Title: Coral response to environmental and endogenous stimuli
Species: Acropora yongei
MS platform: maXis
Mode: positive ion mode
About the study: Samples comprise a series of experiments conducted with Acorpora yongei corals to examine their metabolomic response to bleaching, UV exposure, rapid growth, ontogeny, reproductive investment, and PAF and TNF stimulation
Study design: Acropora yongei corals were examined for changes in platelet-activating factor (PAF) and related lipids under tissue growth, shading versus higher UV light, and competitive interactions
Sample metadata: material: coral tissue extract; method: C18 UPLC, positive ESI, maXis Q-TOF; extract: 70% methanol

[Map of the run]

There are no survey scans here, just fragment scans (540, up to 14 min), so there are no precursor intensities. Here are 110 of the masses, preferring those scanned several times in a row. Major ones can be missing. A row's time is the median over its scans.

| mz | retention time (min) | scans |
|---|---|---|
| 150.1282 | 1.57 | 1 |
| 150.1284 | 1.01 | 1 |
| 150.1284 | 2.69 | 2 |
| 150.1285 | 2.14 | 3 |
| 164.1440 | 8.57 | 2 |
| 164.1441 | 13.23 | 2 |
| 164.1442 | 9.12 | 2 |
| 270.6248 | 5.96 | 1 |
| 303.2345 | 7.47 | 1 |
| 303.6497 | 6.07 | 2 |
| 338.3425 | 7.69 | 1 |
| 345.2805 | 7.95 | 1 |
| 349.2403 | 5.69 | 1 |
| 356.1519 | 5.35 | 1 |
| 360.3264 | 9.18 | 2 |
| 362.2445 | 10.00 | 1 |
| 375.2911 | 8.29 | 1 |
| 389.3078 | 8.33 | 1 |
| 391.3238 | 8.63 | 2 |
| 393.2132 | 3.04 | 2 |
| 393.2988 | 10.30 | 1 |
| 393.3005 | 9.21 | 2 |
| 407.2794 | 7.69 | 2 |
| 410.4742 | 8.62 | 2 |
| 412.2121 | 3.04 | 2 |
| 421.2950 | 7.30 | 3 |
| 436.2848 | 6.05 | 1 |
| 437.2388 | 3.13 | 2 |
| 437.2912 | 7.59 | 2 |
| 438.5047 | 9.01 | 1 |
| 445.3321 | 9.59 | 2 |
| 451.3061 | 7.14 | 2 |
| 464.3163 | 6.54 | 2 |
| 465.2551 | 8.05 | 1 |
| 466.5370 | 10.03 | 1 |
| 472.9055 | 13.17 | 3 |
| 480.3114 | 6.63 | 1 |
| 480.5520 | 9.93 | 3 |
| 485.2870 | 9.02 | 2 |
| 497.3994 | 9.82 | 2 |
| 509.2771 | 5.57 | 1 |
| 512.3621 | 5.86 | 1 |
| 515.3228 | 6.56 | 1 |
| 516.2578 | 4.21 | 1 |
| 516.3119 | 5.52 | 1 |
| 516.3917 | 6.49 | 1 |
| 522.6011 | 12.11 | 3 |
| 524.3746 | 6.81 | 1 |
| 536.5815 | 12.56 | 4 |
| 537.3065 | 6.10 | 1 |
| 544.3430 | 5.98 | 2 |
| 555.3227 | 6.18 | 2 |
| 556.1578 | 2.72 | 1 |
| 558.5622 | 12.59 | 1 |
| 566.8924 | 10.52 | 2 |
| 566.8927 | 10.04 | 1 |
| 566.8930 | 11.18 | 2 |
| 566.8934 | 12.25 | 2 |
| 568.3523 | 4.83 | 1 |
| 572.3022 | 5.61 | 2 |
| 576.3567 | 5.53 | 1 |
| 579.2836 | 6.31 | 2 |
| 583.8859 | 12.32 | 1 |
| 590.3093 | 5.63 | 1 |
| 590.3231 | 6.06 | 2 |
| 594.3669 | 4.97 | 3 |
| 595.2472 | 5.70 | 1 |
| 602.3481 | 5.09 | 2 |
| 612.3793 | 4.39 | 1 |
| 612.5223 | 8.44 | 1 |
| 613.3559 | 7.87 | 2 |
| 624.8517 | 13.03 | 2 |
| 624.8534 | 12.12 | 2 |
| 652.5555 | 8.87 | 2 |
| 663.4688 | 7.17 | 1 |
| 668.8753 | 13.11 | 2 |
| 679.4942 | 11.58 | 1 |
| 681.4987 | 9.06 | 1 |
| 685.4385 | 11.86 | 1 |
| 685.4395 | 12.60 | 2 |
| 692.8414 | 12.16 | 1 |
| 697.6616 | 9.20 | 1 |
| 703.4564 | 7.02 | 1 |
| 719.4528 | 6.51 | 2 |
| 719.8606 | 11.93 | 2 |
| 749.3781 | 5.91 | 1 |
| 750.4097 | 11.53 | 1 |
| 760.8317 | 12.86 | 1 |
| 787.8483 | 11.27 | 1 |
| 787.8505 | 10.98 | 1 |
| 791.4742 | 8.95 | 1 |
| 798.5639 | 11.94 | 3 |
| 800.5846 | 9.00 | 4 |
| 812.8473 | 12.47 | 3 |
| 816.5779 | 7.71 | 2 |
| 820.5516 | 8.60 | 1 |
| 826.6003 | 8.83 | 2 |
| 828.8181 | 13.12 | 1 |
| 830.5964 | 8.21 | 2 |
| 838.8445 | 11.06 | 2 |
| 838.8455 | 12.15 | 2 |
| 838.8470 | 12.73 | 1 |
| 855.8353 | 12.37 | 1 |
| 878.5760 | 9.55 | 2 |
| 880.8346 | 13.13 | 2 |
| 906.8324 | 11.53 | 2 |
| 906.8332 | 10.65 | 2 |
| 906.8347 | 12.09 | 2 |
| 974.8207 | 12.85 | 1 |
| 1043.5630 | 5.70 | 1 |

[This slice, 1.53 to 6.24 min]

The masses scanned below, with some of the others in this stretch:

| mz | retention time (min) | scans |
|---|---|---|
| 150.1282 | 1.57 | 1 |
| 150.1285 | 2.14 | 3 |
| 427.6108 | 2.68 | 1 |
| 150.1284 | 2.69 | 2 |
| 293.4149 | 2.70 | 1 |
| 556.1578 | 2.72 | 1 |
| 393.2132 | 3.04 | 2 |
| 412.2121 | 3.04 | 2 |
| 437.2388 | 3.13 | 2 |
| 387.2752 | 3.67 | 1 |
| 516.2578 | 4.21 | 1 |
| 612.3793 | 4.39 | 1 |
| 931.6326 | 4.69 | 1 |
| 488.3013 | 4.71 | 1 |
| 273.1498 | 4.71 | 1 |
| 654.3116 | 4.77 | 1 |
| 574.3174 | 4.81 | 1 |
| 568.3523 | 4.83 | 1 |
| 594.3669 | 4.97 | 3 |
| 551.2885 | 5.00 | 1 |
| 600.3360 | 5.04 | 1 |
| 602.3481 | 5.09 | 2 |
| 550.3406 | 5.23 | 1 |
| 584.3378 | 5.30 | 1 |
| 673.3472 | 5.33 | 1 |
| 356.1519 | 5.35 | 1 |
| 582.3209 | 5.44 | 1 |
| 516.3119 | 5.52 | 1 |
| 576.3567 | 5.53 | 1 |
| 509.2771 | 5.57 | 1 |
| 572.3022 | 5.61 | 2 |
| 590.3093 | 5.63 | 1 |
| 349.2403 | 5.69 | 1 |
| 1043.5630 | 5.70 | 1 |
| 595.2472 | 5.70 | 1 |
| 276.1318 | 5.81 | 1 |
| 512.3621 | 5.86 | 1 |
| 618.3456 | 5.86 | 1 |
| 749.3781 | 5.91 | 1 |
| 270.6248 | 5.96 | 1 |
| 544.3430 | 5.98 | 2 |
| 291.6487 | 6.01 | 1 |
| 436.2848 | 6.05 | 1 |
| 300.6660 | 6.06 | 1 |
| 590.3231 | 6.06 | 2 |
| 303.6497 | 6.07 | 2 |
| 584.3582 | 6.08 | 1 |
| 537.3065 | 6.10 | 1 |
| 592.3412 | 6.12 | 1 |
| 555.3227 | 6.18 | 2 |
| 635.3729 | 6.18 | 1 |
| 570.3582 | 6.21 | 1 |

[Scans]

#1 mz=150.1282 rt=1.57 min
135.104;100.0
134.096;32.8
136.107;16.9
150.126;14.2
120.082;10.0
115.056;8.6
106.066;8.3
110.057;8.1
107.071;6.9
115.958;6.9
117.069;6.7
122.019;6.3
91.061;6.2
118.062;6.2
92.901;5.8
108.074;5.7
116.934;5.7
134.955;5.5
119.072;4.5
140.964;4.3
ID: Ion formula probably C10H16N+. A better scan would help confirm this.
Peak assignments: m/z 106.066 C7H8N+ (loss of C3H8); m/z 120.082 C8H10N+ (loss of C2H6); m/z 134.096 C9H12N+ (loss of CH4); m/z 150.126 C10H16N+ precursor

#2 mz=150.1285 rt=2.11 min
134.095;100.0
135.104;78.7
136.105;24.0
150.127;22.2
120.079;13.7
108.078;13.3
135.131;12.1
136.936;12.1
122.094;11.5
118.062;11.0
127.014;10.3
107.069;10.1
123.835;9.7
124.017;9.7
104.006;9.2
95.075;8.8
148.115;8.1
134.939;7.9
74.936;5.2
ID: The ion is C10H16N+. A better scan would help confirm this.
Peak assignments: m/z 120.079 C8H10N+ (loss of C2H6); m/z 134.095 C9H12N+ (loss of CH4); m/z 150.127 C10H16N+ precursor

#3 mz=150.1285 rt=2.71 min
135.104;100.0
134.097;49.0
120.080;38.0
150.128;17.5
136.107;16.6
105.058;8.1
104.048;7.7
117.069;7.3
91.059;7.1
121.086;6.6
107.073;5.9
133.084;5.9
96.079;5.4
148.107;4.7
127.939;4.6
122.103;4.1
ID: The ion is C10H16N+. A better scan would help confirm this.
Peak assignments: m/z 96.079 C6H10N+ (loss of C4H6); m/z 120.080 C8H10N+ (loss of C2H6); m/z 134.097 C9H12N+ (loss of CH4); m/z 150.128 C10H16N+ precursor

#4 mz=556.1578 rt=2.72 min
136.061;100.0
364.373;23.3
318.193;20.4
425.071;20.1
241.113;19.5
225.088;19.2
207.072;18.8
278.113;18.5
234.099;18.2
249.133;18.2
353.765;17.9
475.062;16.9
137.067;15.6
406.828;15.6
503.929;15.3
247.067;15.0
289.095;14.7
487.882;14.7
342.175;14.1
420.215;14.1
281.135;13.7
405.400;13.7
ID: Ion formula probably C20H27N7O10P+.
Peak assignments: m/z 207.072 C5H11N4O5+; m/z 318.193 C16H24N5O2+
Ranked candidates for C20H26N7O10P [M+H]+: Cc1cn(C2CC(OP(=O)(O)OCC3OC(n4cnc5c(N)ncnc54)CC3O)C(CO)O2)c(=O)[nH]c1=O (45%); not listed (55%)

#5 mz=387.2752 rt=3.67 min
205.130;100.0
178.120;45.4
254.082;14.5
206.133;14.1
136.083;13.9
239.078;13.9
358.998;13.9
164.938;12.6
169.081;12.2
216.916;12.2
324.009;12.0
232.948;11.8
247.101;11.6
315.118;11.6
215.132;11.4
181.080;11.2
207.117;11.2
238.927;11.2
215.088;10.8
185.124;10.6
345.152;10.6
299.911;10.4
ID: The ion is C20H36N4NaO2+. A better scan would help confirm this.
Peak assignments: m/z 136.083 C5H11N3Na+; m/z 178.120 C9H17NNaO+; m/z 185.124 C7H18N2NaO2+; m/z 205.130 C10H18N2NaO+; m/z 215.088 C9H12N4NaO+

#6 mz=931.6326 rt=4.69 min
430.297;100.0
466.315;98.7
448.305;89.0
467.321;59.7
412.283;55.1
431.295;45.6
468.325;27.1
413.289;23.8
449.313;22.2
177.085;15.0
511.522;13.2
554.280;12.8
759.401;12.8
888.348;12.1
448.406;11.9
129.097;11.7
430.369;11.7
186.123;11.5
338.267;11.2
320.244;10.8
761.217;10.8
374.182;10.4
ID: Ion formula probably C52H87N2O12+.
Peak assignments: m/z 177.085 C6H13N2O4+; m/z 320.244 C16H34NO5+; m/z 338.267 C20H36NO3+; m/z 374.182 C17H28NO8+; m/z 412.283 C26H38NO3+; m/z 430.297 C26H40NO4+; m/z 430.369 C28H48NO2+

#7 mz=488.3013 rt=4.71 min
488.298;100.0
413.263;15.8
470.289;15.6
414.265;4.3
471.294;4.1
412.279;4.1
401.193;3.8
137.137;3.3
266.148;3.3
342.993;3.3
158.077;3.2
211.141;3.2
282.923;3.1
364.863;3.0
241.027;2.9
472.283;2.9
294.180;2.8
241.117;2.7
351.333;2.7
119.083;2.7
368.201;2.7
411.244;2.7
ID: [M+Na]+ of C26H43NO6; a weak lead is glycocholic acid, CC(CCC(=O)NCC(=O)O)C1CCC2C3C(O)CC4CC(O)CCC4(C)C3CC(O)C12C or something close to it.
Peak assignments: m/z 158.077 C5H13NNaO3+; m/z 368.201 C17H31NNaO6+; m/z 401.193 C21H30NaO6+ (loss of C5H13N); m/z 413.263 C24H38NaO4+ (loss of C2H5NO2); m/z 470.289 C26H41NNaO5+ (loss of H2O); m/z 488.298 C26H43NNaO6+ precursor

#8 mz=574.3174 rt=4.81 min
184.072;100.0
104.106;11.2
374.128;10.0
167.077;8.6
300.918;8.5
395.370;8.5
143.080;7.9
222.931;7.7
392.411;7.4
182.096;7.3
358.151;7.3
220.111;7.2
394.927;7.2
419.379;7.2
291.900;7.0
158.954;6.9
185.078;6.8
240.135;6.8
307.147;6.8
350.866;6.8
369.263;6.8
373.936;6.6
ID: Ion formula probably C28H49NO9P+. A better scan would help confirm this.
Peak assignments: m/z 104.106 C5H14NO+; m/z 182.096 C13H12N+; m/z 184.072 C5H15NO4P+; m/z 240.135 C9H23NO4P+; m/z 369.263 C21H37O5+

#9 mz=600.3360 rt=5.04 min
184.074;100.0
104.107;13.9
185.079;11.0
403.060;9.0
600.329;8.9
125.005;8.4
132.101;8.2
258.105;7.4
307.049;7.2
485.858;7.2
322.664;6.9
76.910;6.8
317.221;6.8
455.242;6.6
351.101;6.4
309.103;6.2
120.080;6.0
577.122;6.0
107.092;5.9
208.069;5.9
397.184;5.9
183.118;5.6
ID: Ion formula probably C30H51NO9P+. A better scan would help confirm this.
Peak assignments: m/z 104.107 C5H14NO+; m/z 120.080 C8H10N+; m/z 132.101 C6H14NO2+; m/z 183.118 C14H15+; m/z 307.049 C18H12O3P+; m/z 317.221 C17H34O3P+; m/z 600.329 C30H51NO9P+ precursor

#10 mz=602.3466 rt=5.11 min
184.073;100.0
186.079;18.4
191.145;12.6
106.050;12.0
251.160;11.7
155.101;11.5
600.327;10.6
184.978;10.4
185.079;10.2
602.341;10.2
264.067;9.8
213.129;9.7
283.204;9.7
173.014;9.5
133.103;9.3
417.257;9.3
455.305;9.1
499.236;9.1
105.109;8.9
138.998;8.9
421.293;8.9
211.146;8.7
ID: Tentatively the lipid PC 22:4;O (C30H52NO9P, [M+H]+).
Peak assignments: m/z 106.050 C3H8NO3+; m/z 133.103 C10H13+; m/z 184.073 C5H15NO4P+; m/z 191.145 C13H19O+; m/z 213.129 C15H17O+; m/z 264.067 C16H10NO3+; m/z 417.257 C18H42O8P+; m/z 421.293 C25H41O5+; m/z 602.341 C30H53NO9P+ precursor

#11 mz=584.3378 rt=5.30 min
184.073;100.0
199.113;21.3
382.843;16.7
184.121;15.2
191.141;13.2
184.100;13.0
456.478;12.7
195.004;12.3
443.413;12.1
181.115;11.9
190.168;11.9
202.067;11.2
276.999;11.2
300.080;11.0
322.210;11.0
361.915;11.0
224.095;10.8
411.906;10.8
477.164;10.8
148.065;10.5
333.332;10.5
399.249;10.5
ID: Tentatively the lipid PC 22:4;O (C30H52NO9P, [M+H-H2O]+). A better scan would help confirm this.
Peak assignments: m/z 184.073 C5H15NO4P+; m/z 191.141 C13H19O+; m/z 195.004 C5H8O6P+; m/z 199.113 C14H15O+; m/z 202.067 C15H8N+

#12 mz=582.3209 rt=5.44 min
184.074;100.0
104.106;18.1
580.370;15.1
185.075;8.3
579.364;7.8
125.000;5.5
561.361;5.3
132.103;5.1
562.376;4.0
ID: Tentatively the lipid PC 22:5;O (C30H50NO9P, [M+H-H2O]+).
Peak assignments: m/z 104.106 C5H14NO+; m/z 125.000 C2H6O4P+; m/z 132.103 C6H14NO2+

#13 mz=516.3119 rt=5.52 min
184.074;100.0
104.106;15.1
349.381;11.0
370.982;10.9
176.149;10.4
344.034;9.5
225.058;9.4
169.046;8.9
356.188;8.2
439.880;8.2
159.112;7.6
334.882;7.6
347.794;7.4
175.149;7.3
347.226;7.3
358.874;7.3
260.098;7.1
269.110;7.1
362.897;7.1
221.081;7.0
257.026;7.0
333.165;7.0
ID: Ion formula probably C26H47NO7P+. A better scan would help confirm this.
Peak assignments: m/z 104.106 C5H14NO+; m/z 175.149 C13H19+; m/z 221.081 C12H13O4+

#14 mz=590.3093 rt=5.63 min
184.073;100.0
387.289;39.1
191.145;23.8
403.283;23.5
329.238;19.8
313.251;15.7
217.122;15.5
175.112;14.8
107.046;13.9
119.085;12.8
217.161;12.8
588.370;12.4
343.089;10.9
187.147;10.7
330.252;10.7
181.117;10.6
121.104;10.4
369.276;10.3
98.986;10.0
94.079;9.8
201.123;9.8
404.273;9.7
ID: C28H49NO10P+; most likely C28H48NO10P as [M+H]+. No structure assigned. A better scan would help confirm this.
Peak assignments: m/z 119.085 C9H11+; m/z 175.112 C12H15O+; m/z 184.073 C5H15NO4P+; m/z 187.147 C14H19+; m/z 191.145 C13H19O+; m/z 217.122 C14H17O2+; m/z 217.161 C15H21O+; m/z 313.251 C22H33O+; m/z 387.289 C25H39O3+; m/z 403.283 C25H39O4+
Ranked candidates for C28H48NO10P [M+H]+: CCCCCc1oc(C=CCCCCCCCCC(=O)OCC(O)COP(=O)(O)OCC(N)C(=O)O)c(C)c1C (in silico) (12%); not listed (88%)

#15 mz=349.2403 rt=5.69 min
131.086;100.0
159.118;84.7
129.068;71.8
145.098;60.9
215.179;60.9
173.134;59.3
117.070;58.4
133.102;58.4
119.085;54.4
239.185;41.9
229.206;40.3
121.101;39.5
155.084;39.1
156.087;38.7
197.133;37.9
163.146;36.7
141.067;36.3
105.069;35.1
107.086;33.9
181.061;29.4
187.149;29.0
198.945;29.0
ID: Ion formula probably C21H33O4+.
Peak assignments: m/z 105.069 C8H9+; m/z 107.086 C8H11+; m/z 117.070 C9H9+; m/z 119.085 C9H11+; m/z 121.101 C9H13+; m/z 129.068 C10H9+; m/z 131.086 C10H11+; m/z 133.102 C10H13+; m/z 155.084 C12H11+; m/z 159.118 C12H15+; m/z 163.146 C12H19+; m/z 173.134 C13H17+; m/z 187.149 C14H19+; m/z 215.179 C16H23+

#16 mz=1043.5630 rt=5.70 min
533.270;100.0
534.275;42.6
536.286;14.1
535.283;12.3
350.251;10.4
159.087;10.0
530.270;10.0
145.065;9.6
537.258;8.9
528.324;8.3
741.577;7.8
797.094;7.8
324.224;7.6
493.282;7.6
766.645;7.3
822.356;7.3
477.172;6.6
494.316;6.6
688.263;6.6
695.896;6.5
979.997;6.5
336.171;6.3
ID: Ion formula probably C54H84NaO18+. This ion alone may not settle the call. Much of the strong signal is not assigned to this ion.

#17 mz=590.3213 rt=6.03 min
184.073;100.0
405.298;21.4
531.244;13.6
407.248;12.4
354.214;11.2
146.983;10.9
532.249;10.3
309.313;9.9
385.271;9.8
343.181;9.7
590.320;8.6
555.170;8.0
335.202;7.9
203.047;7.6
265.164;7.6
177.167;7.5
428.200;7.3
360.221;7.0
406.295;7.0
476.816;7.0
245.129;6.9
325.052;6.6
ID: Ion formula probably C30H50NNaO7P+. Class: Glycerophospholipids. A better scan would help confirm this.
Peak assignments: m/z 309.313 C21H41O+; m/z 354.214 C17H34NNaO3P+; m/z 531.244 C27H41NaO7P+ (loss of C3H9N); m/z 532.249 C26H40NNaO7P+ (loss of C4H10); m/z 590.320 C30H50NNaO7P+ precursor

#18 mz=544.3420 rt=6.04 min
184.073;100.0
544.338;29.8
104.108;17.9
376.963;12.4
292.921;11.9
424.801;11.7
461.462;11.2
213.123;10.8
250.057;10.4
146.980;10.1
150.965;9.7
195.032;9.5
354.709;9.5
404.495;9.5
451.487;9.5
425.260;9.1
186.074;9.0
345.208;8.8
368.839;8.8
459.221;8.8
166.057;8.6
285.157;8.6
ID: C28H51NO7P+; most likely C28H50NO7P as [M+H]+. No structure assigned. A better scan would help confirm this.
Peak assignments: m/z 104.108 C5H14NO+; m/z 184.073 C5H15NO4P+; m/z 213.123 C8H22O4P+; m/z 544.338 C28H51NO7P+ precursor

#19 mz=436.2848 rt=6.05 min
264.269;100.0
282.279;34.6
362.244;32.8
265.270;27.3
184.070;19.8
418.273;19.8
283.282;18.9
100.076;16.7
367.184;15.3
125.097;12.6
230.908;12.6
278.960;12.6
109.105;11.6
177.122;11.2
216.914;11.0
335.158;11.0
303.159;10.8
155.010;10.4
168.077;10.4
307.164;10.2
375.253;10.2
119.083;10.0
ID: Ion formula probably C21H43NO6P+. A better scan would help confirm this.
Peak assignments: m/z 100.076 C5H10NO+; m/z 125.097 C8H13O+; m/z 155.010 C3H8O5P+; m/z 168.077 C5H15NO3P+; m/z 264.269 C18H34N+; m/z 282.279 C18H36NO+; m/z 307.164 C14H28O5P+; m/z 335.158 C15H28O6P+; m/z 362.244 C18H37NO4P+ (loss of C3H6O2); m/z 418.273 C21H41NO5P+ (loss of H2O)

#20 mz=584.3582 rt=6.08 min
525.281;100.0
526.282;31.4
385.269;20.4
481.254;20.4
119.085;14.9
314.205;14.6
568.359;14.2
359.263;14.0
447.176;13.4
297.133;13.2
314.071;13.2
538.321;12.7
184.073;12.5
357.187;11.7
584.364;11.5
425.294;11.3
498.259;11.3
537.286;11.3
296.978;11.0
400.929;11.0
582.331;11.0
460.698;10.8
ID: [M+Na]+ of C32H51NO7; a weak lead is LDGCC 22:6, CCC=CCC=CCC=CCC=CCC=CCC=CCCC(=O)OCC(O)COC(OCC[N+](C)(C)C)C(=O)[O-] or something close to it. This ion alone may not settle the call.
Peak assignments: m/z 119.085 C9H11+; m/z 481.254 C27H38NaO6+; m/z 525.281 C29H42NaO7+ (loss of C3H9N)

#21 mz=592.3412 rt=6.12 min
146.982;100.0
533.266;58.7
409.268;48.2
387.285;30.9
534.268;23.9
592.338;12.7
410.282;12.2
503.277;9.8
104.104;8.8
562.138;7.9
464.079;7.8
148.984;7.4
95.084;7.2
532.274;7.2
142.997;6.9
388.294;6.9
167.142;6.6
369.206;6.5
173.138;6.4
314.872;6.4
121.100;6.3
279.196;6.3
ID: Likely the lipid LPC 22:5 (C30H52NO7P, [M+Na]+). A better scan would help confirm this.
Peak assignments: m/z 279.196 C17H27O3+; m/z 532.274 C27H44NNaO6P+ (loss of C3H8O); m/z 533.266 C27H43NaO7P+ (loss of C3H9N); m/z 592.338 C30H52NNaO7P+ precursor

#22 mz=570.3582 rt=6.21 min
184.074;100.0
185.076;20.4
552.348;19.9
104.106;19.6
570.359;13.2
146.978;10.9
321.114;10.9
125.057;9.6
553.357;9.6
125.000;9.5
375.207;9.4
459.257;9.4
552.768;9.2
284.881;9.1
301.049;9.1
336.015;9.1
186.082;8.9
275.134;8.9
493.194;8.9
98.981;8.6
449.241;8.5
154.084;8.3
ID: Likely the lipid LPC 22:5 (C30H52NO7P, [M+H]+).
Peak assignments: m/z 104.106 C5H14NO+; m/z 125.000 C2H6O4P+; m/z 154.084 C8H12NO2+; m/z 552.348 C30H51NO6P+ (loss of H2O); m/z 570.359 C30H53NO7P+ precursor

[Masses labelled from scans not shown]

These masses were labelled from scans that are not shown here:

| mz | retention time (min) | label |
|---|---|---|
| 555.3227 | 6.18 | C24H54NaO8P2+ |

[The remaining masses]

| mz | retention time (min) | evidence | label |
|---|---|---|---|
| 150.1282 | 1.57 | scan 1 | tentatively C10H16N+ |
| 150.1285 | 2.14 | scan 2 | probably C10H16N+ |
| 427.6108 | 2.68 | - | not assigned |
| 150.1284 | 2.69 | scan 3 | probably C10H16N+ |
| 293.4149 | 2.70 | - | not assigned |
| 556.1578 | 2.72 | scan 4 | tentatively C20H27N7O10P+ |
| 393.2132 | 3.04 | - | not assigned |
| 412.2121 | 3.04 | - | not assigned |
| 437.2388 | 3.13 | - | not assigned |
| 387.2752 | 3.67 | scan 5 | probably C20H36N4NaO2+ |
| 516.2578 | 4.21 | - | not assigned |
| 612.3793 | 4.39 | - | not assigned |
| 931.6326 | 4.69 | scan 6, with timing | probably [2M+H]+ of the molecule that gives 488.3013 (tentatively glycocholic acid or an isomer) |
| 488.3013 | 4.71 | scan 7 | tentatively glycocholic acid or an isomer, C26H43NO6 [M+Na]+ |
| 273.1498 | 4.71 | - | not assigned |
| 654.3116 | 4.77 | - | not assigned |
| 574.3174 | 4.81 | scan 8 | tentatively C28H49NO9P+ |
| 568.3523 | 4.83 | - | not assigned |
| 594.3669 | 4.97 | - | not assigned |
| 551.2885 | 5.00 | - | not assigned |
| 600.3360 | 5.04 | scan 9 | tentatively C30H51NO9P+ |
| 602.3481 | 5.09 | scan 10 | tentatively PC 22:4;O, C30H52NO9P [M+H]+ |
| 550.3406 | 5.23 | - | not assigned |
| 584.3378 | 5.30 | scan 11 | tentatively PC 22:4;O, C30H52NO9P [M+H-H2O]+ |
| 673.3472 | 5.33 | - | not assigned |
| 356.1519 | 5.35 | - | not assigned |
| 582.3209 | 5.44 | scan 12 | tentatively PC 22:5;O, C30H50NO9P [M+H-H2O]+ |
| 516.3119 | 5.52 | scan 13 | tentatively C26H47NO7P+ |
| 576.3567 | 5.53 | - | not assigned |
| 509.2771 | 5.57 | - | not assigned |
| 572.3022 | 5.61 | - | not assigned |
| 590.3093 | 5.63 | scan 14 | probably C28H48NO10P [M+H]+ |
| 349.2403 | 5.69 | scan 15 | tentatively C21H33O4+ |
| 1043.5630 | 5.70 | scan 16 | tentatively C54H84NaO18+ (the spectrum may be mixed) |
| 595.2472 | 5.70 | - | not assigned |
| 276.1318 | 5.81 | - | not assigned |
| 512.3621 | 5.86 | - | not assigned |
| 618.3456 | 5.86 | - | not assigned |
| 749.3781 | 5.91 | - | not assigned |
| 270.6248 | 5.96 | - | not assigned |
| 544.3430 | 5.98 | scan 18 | probably C28H50NO7P [M+H]+ |
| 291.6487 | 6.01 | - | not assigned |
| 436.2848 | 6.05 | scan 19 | tentatively C21H43NO6P+ |
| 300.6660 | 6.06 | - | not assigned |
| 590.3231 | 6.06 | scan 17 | tentatively C30H50NNaO7P+ |
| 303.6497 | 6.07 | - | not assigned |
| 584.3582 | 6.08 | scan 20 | tentatively LDGCC 22:6 or an isomer, C32H51NO7 [M+Na]+ |
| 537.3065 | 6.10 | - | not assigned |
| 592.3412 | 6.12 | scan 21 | likely LPC 22:5, C30H52NO7P [M+Na]+ |
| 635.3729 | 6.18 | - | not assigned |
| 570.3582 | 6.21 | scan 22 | likely LPC 22:5, C30H52NO7P [M+H]+ |

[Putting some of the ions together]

- At 4.71 min, 2 masses probably come from one molecule, tentatively glycocholic acid or an isomer (C26H43NO6): 488.3013 [M+Na]+ and 931.6326 [2M+H]+.